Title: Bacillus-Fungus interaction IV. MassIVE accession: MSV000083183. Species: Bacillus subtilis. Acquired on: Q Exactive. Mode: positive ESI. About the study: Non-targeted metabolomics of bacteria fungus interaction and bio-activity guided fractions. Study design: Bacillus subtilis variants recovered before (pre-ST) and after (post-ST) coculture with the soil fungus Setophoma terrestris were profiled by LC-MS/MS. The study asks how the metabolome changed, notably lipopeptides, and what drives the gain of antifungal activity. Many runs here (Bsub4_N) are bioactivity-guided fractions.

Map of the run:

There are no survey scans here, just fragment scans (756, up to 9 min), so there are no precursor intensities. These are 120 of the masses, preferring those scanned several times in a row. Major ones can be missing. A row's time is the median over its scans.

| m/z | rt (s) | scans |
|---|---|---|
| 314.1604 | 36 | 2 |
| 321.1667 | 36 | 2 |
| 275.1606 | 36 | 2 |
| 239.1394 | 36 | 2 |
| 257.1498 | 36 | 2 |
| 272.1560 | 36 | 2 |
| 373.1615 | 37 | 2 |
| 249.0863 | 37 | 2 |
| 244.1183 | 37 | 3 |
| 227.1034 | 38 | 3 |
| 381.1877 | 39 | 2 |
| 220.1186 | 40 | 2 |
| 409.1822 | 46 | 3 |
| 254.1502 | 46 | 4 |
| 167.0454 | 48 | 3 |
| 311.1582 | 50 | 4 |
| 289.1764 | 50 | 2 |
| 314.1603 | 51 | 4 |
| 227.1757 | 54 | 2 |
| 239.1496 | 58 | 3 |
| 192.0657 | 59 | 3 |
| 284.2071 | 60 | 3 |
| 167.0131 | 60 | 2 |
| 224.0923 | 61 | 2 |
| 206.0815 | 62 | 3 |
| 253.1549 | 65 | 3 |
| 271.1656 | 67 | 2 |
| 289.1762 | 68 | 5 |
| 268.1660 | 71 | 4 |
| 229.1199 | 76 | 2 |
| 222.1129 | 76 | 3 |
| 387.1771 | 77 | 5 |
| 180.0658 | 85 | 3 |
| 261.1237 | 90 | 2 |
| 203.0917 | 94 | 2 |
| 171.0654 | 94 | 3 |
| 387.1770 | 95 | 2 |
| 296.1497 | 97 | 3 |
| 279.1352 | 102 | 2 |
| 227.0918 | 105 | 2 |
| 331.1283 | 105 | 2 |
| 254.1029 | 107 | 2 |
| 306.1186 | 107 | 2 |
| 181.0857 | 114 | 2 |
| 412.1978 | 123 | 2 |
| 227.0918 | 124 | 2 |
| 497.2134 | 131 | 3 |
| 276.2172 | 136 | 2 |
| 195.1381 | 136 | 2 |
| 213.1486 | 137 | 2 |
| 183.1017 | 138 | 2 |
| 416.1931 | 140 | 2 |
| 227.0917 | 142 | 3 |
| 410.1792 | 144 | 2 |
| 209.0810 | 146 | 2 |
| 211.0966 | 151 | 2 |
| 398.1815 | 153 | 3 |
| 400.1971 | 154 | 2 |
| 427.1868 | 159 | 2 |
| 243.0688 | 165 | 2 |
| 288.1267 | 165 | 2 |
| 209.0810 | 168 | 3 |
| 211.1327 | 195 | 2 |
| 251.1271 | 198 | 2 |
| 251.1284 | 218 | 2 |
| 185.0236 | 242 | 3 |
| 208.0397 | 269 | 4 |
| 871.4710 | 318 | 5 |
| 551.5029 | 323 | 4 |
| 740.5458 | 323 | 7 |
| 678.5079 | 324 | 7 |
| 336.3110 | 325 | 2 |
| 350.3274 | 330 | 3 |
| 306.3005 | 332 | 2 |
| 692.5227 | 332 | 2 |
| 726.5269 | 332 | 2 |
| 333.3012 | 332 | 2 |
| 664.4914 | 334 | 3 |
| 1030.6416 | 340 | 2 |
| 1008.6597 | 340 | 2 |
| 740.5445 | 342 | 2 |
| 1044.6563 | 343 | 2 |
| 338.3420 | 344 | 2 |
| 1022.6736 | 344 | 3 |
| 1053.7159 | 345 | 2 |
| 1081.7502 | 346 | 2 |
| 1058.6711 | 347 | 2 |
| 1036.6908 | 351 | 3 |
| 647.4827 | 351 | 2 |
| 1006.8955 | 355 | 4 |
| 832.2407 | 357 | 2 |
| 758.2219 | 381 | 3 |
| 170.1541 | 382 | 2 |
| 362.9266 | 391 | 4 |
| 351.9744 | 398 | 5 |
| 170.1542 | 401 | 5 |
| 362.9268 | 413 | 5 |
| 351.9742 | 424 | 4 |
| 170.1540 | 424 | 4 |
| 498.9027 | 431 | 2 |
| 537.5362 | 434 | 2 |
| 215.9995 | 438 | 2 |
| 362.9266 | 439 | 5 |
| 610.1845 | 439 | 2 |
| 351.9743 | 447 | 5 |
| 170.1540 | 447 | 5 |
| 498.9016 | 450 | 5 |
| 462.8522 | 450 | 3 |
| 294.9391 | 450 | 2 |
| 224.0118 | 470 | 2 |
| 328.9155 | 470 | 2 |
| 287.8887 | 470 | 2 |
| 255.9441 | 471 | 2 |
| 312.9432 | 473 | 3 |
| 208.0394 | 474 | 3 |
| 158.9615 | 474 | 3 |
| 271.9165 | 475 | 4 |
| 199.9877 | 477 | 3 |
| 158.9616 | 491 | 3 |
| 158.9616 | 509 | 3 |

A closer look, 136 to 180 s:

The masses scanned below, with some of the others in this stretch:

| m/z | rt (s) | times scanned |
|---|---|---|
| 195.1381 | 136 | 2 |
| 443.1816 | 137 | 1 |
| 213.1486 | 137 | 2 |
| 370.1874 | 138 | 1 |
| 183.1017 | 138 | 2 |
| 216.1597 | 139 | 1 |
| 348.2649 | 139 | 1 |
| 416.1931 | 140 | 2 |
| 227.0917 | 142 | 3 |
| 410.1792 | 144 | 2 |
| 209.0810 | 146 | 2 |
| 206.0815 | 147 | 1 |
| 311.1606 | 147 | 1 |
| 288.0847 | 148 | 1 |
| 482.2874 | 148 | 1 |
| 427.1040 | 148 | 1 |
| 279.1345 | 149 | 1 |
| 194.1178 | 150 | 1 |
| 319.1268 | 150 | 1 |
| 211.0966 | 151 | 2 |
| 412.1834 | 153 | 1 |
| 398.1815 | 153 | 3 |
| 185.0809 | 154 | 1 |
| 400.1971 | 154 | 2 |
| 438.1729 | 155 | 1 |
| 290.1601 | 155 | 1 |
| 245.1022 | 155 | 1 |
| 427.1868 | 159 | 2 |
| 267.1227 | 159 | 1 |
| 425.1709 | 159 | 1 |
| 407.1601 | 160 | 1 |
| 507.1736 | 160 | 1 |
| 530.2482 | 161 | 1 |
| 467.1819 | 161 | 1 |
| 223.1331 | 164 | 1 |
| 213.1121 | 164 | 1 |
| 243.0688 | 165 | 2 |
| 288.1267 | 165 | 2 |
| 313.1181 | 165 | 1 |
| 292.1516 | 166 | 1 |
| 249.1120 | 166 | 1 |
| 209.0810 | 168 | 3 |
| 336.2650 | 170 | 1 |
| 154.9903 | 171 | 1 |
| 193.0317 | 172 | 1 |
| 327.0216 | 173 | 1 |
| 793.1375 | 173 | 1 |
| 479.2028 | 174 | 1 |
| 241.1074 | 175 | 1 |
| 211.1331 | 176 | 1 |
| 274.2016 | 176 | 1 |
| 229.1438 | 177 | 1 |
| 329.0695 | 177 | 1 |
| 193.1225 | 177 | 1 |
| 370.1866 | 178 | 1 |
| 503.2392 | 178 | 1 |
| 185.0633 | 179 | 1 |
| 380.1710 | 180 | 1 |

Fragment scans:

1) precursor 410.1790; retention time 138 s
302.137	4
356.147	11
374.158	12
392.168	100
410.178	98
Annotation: Neutral losses: H2O to 392.168, 2 H2O to 374.158, 3 H2O to 356.147. Formula candidates: C18H29NNaO8+, score 0.84. Top candidate: [M+Na]+ of C18H29NO8.

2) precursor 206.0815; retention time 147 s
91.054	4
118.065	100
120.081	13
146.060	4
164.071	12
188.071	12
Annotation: Assigned product ions: 188.071 C11H10NO2+, 164.071 C9H10NO2+, 120.081 C8H10N+, 118.065 C8H8N+. Composition C11H12NO3+; not identified further.

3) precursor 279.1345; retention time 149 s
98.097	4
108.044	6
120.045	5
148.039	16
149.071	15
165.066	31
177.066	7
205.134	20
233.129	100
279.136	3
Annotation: Fragments: 233.129 C13H17N2O2+, 205.134 C12H17N2O+, 177.066 C9H9N2O2+, 165.066 C8H9N2O2+, 149.071 C8H9N2O+, 148.039 C8H6NO2+. Composition C14H19N2O4+; not identified further. Likely class: Carboxylic acids and derivatives.

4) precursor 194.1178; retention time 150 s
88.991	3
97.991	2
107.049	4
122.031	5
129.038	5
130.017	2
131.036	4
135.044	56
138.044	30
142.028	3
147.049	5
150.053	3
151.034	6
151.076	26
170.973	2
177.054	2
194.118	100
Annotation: Assigned product ions: 151.076 C9H11O2+, 135.044 C8H7O2+, 107.049 C7H7O+. Composition C11H16NO2+; not identified further.

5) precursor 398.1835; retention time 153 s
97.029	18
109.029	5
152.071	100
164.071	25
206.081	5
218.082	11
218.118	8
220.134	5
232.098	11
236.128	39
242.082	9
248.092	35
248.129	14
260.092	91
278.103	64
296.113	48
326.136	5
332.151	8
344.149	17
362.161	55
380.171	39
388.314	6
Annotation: Fragments: 362.161 C19H24NO6+, 278.103 C14H16NO5+, 152.071 C8H10NO2+. Ion C19H28NO8+, likely [M+H]+ of C19H27NO8; structure open.

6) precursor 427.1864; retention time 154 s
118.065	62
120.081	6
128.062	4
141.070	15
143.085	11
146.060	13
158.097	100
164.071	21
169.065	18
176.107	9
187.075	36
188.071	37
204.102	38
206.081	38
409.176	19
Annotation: Fragment formulas: 206.081 C11H12NO3+, 204.102 C12H14NO2+, 188.071 C11H10NO2+, 187.075 C12H11O2+, 158.097 C11H12N+, 118.065 C8H8N+. Ion C23H27N2O6+, likely [M+H]+ of C23H26N2O6; structure open.

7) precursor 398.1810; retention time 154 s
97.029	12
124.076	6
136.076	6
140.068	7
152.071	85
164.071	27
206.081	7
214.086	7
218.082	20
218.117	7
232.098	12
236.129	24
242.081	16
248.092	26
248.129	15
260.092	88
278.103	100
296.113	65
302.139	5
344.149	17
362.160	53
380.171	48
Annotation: Neutral losses: H2O to 380.171, 2 H2O to 362.160, 3 H2O to 344.149, C6H10O5 to 236.129. Fragments: 362.160 C19H24NO6+, 296.113 C14H18NO6+, 278.103 C14H16NO5+, 152.071 C8H10NO2+. Ion C19H28NO8+, likely [M+H]+ of C19H27NO8; structure open.

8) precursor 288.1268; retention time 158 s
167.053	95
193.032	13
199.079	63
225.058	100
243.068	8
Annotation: Fragments: 225.058 C11H13O3S+, 199.079 C10H15O2S+, 193.032 C10H9O2S+, 167.053 C9H11OS+. Ion C13H22NO4S+, likely [M+NH4]+ of C13H18O4S; structure open.

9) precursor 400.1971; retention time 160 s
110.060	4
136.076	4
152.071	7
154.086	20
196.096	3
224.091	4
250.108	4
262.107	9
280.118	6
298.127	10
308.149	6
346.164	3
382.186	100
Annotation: Neutral losses: H2O to 382.186. Ion C19H30NO8+, likely [M+H]+ of C19H29NO8; structure open. A better scan would help confirm this.

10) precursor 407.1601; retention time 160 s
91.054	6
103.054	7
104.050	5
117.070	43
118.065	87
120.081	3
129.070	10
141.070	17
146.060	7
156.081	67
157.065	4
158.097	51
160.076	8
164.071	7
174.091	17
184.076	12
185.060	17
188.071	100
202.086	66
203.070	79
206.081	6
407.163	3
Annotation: Composition C23H23N2O5+; not identified further. This ion alone may not settle the call.

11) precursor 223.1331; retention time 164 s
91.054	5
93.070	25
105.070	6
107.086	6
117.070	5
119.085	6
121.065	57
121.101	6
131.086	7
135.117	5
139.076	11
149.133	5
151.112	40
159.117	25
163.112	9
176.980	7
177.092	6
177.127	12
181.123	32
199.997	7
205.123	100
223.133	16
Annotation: Assigned product ions: 205.123 C13H17O2+, 181.123 C11H17O2+, 159.117 C12H15+, 151.112 C10H15O+, 121.065 C8H9O+, 93.070 C7H9+. Composition C13H19O3+; not identified further.

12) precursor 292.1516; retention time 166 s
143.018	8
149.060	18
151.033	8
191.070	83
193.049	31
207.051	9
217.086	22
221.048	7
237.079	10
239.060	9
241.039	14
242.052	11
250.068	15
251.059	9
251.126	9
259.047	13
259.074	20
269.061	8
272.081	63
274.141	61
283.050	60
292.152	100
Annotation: Neutral losses: H2O to 274.141.

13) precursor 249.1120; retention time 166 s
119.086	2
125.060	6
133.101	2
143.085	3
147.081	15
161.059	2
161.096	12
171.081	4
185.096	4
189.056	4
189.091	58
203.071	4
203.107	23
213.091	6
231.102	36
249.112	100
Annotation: Assigned product ions: 231.102 C14H15O3+, 203.107 C13H15O2+, 189.091 C12H13O2+, 147.081 C10H11O+. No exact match. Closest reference: 7,8-dihydroxy-3,5,7-trimethyl-8H-isochromen-6-one, CC1=CC2=C(C)C(=O)C(C)(O)C(O)C2=CO1 ([M+H]+ 223.0965), shifted by +26.0157 (+C2H2). (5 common, 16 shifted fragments) That gives C14H16O4 ([M+H]+). The link is tentative.

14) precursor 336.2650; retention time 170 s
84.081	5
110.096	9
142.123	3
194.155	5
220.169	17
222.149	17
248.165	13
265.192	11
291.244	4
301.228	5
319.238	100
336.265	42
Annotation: Assigned product ions: 319.238 C19H31N2O2+, 265.192 C15H25N2O2+, 248.165 C15H22NO2+, 222.149 C13H20NO2+, 220.169 C14H22NO+, 110.096 C7H12N+. Ion C19H34N3O2+, likely [M+H]+ of C19H33N3O2; structure open.

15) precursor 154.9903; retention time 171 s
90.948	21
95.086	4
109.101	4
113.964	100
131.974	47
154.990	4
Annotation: Likely iron adduct ion: FeC4H7N2O+.

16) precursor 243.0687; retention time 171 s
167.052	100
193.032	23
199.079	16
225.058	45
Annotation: Peaks explained: 225.058 C11H13O3S+, 199.079 C10H15O2S+, 193.032 C10H9O2S+, 167.052 C9H11OS+. Ion C11H15O4S+, likely [M+H]+ of C11H14O4S; structure open.
Ranked candidates for C11H14O4S [M+H]+:
  COC(=CC(=O)O)C1=C(C)SC(C)CC1=O: 44%
  COC(=CC(=O)O)C1=C(C)SC(=O)CC1C: 18%
  3,4-diethyl-5-methoxycarbonylthiophene-2-carboxylic acid, CCc1c(C(=O)O)sc(C(=O)OC)c1CC: 3%
  none of these: 35%

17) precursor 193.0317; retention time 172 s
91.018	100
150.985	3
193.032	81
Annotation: Best ion formula, uncertain: C10H9O2S+. May be an in-source fragment.

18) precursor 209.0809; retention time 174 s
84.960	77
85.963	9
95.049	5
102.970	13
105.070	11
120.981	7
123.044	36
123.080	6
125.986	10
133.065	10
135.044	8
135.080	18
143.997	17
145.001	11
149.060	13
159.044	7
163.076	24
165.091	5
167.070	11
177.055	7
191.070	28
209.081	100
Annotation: Neutral losses: H2O to 191.070, CH2O2 to 163.076, C2H4O2 to 149.060, C2H2O3 to 135.080. Fragments: 191.070 C11H11O3+, 167.070 C9H11O3+, 163.076 C10H11O2+, 149.060 C9H9O2+, 135.080 C9H11O+, 123.044 C7H7O2+. Ion C11H13O4+, likely [M+H]+ of C11H12O4; structure open.

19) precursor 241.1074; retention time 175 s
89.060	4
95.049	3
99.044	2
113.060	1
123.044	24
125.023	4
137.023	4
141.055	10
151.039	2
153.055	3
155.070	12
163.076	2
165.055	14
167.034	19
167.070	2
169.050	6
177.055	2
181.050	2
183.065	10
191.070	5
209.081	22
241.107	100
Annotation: Peaks explained: 209.081 C11H13O4+, 167.034 C8H7O4+, 123.044 C7H7O2+. Ion C12H17O5+, likely [M+H]+ of C12H16O5; structure open.
Ranked candidates for C12H16O5 [M+H]+:
  Pyrenocine E, COc1cc(=O)oc(C)c1C(=O)CC(C)OC: 10%
  5-methoxycochlione B, COC1C2=C(OC(C)(C)CC2=O)C2OC2C1O: 6%
  none of these: 84%

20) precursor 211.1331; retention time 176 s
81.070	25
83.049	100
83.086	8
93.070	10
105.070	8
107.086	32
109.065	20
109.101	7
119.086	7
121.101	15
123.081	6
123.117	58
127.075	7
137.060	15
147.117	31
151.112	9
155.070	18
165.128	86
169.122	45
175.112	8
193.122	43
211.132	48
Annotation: Composition C12H19O3+; not identified further.

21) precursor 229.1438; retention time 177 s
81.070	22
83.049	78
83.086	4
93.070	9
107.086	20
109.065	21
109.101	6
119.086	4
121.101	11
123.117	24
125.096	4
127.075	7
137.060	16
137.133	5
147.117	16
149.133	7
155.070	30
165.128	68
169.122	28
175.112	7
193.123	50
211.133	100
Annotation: Assigned product ions: 211.133 C12H19O3+, 193.123 C12H17O2+, 169.122 C10H17O2+, 165.128 C11H17O+, 155.070 C8H11O3+, 83.049 C5H7O+. Ion C12H21O4+, likely [M+H]+ of C12H20O4; structure open.

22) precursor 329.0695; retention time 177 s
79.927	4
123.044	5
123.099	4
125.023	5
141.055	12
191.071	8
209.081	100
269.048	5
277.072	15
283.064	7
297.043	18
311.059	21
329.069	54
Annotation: Fragment formulas: 311.059 C14H15O6S+, 297.043 C13H13O6S+, 277.072 C14H13O6+, 209.081 C11H13O4+, 191.071 C11H11O3+, 141.055 C7H9O3+. Ion C14H17O7S+, likely [M+H]+ of C14H16O7S; structure open.

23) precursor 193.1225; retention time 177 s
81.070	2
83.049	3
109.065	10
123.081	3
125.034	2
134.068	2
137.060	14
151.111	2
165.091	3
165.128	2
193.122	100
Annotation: Appears at about the same time as scan 21, and together they fit one molecule, C12H20O4, as [M+H]+ there and [M+H-2H2O]+ here. So this ion is probably C12H17O2+.

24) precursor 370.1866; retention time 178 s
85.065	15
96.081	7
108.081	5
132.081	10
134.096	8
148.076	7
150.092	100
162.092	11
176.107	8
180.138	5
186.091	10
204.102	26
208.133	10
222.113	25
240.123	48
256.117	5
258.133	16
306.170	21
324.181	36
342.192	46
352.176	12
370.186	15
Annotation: Assigned product ions: 342.192 C17H28NO6+, 324.181 C17H26NO5+, 240.123 C12H18NO4+, 222.113 C12H16NO3+, 204.102 C12H14NO2+, 150.092 C9H12NO+. Ion C18H28NO7+, likely [M+H]+ of C18H27NO7; structure open.

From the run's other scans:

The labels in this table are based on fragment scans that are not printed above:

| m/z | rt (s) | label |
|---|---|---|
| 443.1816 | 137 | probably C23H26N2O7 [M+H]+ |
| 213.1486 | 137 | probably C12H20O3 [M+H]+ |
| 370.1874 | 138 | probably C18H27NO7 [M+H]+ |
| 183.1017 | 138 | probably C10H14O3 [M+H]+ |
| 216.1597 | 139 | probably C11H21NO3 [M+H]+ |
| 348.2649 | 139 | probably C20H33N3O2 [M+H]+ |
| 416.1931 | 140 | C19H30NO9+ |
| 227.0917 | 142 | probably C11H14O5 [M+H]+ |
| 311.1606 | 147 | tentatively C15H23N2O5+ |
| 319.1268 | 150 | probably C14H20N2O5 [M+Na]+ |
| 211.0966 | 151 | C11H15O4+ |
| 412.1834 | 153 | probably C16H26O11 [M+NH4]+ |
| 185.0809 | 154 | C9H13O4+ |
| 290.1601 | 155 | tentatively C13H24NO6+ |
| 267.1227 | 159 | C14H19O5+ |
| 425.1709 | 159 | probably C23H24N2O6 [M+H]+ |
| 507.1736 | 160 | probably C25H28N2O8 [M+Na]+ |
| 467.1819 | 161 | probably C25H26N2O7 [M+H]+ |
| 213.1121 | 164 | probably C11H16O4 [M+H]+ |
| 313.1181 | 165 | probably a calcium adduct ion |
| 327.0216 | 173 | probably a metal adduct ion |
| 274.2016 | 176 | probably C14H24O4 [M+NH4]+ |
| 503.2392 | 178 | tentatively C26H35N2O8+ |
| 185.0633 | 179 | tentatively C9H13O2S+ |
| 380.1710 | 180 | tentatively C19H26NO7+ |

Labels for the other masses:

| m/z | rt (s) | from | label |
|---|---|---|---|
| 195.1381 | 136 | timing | probably [M+H-H2O]+ of the molecule that gives 213.1486 (C12H20O3) |
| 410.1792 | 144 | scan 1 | no label |
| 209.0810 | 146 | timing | probably [M+H-H2O]+ of the molecule that gives 227.0917 (C11H14O5) |
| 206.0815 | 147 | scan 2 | C11H12NO3+ |
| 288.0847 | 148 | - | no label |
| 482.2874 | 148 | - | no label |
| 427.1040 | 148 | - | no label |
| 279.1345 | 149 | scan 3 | C14H19N2O4+ |
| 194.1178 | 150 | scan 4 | C11H16NO2+ |
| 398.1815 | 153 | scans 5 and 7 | probably C19H27NO8 [M+H]+ |
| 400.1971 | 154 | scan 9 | probably C19H29NO8 [M+H]+ |
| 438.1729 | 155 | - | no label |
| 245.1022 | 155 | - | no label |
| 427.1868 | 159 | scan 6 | probably C23H26N2O6 [M+H]+ |
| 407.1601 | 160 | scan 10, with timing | probably [M+H-H2O]+ of the molecule that gives 425.1709 (C23H24N2O6) |
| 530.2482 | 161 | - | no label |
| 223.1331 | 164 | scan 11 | C13H19O3+ |
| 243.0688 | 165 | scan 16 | probably C11H14O4S [M+H]+ |
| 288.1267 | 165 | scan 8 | probably C13H18O4S [M+NH4]+ |
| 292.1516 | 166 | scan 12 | no label |
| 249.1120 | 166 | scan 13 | probably C14H16O4 [M+H]+ |
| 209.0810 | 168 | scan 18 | probably C11H12O4 [M+H]+ |
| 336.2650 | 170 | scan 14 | probably C19H33N3O2 [M+H]+ |
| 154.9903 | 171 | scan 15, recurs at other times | probably an iron adduct ion (perhaps background, or a peak's tail) |
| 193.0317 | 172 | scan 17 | tentatively C10H9O2S+ |
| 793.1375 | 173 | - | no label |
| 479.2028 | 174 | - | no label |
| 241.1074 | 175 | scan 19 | probably C12H16O5 [M+H]+ |
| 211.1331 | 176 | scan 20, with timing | probably [M+H-H2O]+ of the molecule that gives 229.1438 (C12H20O4) |
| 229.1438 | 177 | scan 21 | probably C12H20O4 [M+H]+ |
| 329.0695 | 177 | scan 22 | probably C14H16O7S [M+H]+ |
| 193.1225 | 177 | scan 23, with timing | probably [M+H-2H2O]+ of the molecule that gives 229.1438 (C12H20O4) |
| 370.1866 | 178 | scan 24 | probably C18H27NO7 [M+H]+ |

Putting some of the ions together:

- At 137 s, 2 masses probably come from one molecule, C12H20O3: 213.1486 [M+H]+ and 195.1381 [M+H-H2O]+.
- At 142 s, 2 masses probably come from one molecule, C11H14O5: 227.0917 [M+H]+ and 209.0810 [M+H-H2O]+.
- At 159 s, 2 masses probably come from one molecule, C23H24N2O6: 425.1709 [M+H]+ and 407.1601 [M+H-H2O]+.
- At 177 s, 3 masses probably come from one molecule, C12H20O4: 229.1438 [M+H]+, 211.1331 [M+H-H2O]+ and 193.1225 [M+H-2H2O]+.